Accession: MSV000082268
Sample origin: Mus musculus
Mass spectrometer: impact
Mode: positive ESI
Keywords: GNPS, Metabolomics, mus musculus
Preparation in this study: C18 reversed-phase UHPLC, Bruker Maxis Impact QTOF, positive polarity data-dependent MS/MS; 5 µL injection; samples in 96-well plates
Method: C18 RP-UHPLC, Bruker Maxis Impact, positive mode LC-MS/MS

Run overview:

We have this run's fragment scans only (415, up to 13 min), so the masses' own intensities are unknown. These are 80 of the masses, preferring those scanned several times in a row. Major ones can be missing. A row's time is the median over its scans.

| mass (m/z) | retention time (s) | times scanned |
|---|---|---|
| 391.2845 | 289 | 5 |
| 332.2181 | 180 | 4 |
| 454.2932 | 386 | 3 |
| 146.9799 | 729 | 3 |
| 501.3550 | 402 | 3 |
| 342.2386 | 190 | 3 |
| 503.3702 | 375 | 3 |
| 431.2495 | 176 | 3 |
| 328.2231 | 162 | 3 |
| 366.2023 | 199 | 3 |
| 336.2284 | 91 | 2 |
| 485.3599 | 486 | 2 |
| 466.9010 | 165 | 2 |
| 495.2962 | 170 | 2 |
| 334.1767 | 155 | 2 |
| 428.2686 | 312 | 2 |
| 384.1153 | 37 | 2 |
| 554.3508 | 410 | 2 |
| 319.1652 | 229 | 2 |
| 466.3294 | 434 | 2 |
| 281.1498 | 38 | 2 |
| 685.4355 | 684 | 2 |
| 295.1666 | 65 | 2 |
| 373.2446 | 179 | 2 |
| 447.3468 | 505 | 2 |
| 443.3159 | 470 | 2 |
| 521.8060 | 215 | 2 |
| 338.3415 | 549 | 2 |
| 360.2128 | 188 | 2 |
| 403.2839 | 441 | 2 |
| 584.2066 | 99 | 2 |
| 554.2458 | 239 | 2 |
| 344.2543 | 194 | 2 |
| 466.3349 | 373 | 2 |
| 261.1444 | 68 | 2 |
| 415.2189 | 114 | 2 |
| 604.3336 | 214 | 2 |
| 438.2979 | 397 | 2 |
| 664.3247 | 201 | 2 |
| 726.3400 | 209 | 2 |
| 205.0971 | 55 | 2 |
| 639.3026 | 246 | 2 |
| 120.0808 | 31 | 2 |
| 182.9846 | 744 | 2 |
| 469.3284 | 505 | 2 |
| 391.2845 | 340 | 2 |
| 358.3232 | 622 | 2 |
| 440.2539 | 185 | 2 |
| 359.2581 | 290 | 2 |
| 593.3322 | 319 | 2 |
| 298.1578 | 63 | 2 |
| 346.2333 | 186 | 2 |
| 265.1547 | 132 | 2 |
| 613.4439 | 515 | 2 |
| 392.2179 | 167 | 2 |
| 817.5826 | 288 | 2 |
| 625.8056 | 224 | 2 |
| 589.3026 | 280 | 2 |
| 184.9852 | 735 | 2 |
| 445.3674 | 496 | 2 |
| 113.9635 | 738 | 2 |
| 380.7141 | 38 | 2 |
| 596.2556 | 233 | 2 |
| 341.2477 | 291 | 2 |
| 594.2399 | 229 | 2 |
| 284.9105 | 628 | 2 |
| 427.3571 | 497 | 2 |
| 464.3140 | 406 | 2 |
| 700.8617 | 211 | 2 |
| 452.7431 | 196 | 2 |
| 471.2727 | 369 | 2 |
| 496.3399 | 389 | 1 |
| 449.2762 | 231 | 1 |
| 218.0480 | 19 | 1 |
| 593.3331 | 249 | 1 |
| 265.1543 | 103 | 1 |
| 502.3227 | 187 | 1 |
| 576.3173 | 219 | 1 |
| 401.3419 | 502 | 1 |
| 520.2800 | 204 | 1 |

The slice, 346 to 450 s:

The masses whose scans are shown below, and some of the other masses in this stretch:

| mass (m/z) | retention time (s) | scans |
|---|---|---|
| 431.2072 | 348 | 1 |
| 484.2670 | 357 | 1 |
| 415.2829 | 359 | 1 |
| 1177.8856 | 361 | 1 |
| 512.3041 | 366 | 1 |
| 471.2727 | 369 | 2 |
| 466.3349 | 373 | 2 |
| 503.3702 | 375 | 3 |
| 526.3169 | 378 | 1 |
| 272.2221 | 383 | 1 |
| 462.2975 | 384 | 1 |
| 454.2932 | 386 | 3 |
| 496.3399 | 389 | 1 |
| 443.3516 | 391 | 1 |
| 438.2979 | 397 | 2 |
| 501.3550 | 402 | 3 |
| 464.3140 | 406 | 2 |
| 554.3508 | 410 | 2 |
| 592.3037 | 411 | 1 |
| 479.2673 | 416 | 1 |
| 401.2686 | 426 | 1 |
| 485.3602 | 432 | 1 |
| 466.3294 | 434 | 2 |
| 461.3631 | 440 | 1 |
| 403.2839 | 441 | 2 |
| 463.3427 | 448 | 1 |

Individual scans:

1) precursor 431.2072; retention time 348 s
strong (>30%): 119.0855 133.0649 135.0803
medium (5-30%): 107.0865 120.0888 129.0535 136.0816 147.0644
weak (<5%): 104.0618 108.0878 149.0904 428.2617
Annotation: Ion formula C24H31O7+; adduct and structure open. A better scan would help confirm this. Estimated probability 0.96.
Peak formulas, by exact mass:
147.0644 = C6H11O4+
135.0803 = C9H11O+
133.0649 = C9H9O+
119.0855 = C9H11+

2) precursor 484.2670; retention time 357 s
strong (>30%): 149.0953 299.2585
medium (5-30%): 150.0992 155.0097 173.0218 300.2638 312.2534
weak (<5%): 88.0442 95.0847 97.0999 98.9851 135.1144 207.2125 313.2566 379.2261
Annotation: Likely the lipid LPS 15:0 (C21H42NO9P, [M+H]+). Estimated probability 0.84.
Peak formulas, by exact mass:
312.2534 = C18H34NO3+
299.2585 = C18H35O3+
173.0218 = C3H10O6P+
155.0097 = C3H8O5P+
149.0953 = C10H13O+
98.9851 = H4O4P+

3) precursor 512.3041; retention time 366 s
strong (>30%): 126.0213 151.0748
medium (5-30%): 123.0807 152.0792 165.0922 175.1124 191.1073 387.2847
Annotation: Likely formula C27H45NO6S ([M+H]+, ion C27H46NO6S+). Estimated probability 0.84.
Possible structures for C27H45NO6S [M+H]+ (probability):
Cc1c(O)cc2c(c1C)OC(C)(CCCC(C)CCCC(C)CCC(=O)NCCS(=O)(=O)O)CC2 (in silico), p=17%
not listed, p=83%
Peak formulas, by exact mass:
191.1073 = C12H15O2+
175.1124 = C12H15O+
151.0748 = C9H11O2+
126.0213 = C2H8NO3S+
123.0807 = C8H11O+

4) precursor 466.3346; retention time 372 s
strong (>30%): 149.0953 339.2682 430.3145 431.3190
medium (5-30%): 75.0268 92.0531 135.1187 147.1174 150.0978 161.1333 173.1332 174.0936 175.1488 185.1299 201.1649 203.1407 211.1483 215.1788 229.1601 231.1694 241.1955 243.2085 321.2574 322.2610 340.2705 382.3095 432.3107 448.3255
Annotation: Likely formula C27H47NO3S ([M+H]+, ion C27H48NO3S+). Estimated probability 0.95.
Possible structures for C27H47NO3S [M+H]+ (probability):
CSCCNC(=O)CCC(C)C1CCC2C3CCC4CC(O)CCC4(C)C3CC(O)C12C, p=47%
CSCCNC(=O)CCC(C)C1CCC2C3C(O)CC4CC(O)CCC4(C)C3CCC12C, p=10%
CSCCNC(=O)CCC(C)C1CCC2C3CC(O)C4CC(O)CCC4(C)C3CCC12C (in silico), p=5%
not listed, p=38%
Peak formulas, by exact mass:
448.3255 = C27H46NO2S+
430.3145 = C27H44NOS+
382.3095 = C26H40NO+
339.2682 = C24H35O+
321.2574 = C24H33+
241.1955 = C18H25+
215.1788 = C16H23+
211.1483 = C16H19+
175.1488 = C13H19+
173.1332 = C13H17+
161.1333 = C12H17+
149.0953 = C10H13O+
147.1174 = C11H15+
92.0531 = C3H10NS+
75.0268 = C3H7S+

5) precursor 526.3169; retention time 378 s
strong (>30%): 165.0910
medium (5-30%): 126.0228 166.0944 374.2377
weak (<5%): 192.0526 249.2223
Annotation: Likely formula C28H47NO6S ([M+H]+, ion C28H48NO6S+). Estimated probability 0.89.
Possible structures for C28H47NO6S [M+H]+ (probability):
Cc1c(C)c2c(c(C)c1O)CCC(C)(CCCC(C)CCCC(C)CCC(=O)NCCS(=O)(=O)O)O2 (in silico), p=17%
not listed, p=83%
Peak formulas, by exact mass:
165.0910 = C10H13O2+
126.0228 = C2H8NO3S+

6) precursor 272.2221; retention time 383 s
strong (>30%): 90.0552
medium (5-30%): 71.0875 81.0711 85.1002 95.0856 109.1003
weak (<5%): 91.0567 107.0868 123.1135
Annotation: Likely formula C15H29NO3 ([M+H]+, ion C15H30NO3+). A better scan would help confirm this. Estimated probability 0.92.
Possible structures for C15H29NO3 [M+H]+ (probability):
2-(dodecanoylamino)propanoic acid, CCCCCCCCCCCC(=O)NC(C)C(=O)O, p=11%
N-Dodecanoyl-N-methylglycine, CCCCCCCCCCCC(=O)N(C)CC(=O)O, p=4%
not listed, p=85%
Peak formulas, by exact mass:
109.1003 = C8H13+
95.0856 = C7H11+
90.0552 = C3H8NO2+
85.1002 = C6H13+

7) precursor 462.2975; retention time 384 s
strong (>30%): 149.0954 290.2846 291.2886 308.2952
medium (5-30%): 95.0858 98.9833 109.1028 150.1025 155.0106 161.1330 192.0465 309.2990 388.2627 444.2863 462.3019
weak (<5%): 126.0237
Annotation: Likely the lipid LPE O-18:3 (C23H44NO6P, [M+H]+). Estimated probability 0.85.
Peak formulas, by exact mass:
462.3019 = C23H45NO6P+ (precursor)
444.2863 = C23H43NO5P+
308.2952 = C20H38NO+
290.2846 = C20H36N+
161.1330 = C12H17+
155.0106 = C3H8O5P+
149.0954 = C10H13O+
98.9833 = H4O4P+
95.0858 = C7H11+

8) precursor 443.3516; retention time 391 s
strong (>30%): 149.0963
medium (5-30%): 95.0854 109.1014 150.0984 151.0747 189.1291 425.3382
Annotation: Ion formula C29H47O3+; adduct and structure open. Estimated probability 0.95.
Peak formulas, by exact mass:
151.0747 = C9H11O2+
149.0963 = C10H13O+
109.1014 = C8H13+
95.0854 = C7H11+

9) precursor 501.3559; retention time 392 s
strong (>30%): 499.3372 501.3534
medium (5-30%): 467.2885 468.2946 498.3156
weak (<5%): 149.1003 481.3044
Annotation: Ion formula probably C29H50NaO5+. A better scan would help confirm this.

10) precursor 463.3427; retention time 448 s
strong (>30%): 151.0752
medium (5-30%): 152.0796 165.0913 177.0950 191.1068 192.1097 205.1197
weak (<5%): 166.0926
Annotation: Ion formula C28H47O5+; adduct and structure open. Estimated probability 0.97.
Peak formulas, by exact mass:
191.1068 = C12H15O2+
165.0913 = C10H13O2+
151.0752 = C9H11O2+

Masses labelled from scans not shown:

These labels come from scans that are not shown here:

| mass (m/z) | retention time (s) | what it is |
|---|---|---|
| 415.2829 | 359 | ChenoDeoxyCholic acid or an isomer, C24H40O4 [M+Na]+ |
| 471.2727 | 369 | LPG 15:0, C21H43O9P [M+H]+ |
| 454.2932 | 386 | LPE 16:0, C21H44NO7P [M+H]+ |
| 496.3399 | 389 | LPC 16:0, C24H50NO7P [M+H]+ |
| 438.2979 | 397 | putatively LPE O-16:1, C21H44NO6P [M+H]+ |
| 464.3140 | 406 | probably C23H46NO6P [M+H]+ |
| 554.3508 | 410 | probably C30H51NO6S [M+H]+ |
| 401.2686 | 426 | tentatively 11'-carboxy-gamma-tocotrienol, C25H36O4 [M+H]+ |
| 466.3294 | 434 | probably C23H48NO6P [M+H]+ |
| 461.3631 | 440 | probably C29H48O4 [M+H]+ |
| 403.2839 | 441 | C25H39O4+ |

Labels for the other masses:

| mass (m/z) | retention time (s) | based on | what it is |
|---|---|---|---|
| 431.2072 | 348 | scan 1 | probably C24H31O7+ |
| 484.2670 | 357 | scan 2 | likely LPS 15:0, C21H42NO9P [M+H]+ |
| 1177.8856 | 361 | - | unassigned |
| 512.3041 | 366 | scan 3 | probably C27H45NO6S [M+H]+ |
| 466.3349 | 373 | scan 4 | probably C27H47NO3S [M+H]+ |
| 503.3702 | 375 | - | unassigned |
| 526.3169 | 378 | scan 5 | probably C28H47NO6S [M+H]+ |
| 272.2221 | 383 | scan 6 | probably C15H29NO3 [M+H]+ |
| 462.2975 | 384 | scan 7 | likely LPE O-18:3, C23H44NO6P [M+H]+ |
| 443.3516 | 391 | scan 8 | C29H47O3+ |
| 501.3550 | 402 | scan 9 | tentatively C29H50NaO5+ |
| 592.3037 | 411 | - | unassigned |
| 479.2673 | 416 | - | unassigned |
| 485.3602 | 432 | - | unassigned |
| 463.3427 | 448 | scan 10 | C28H47O5+ |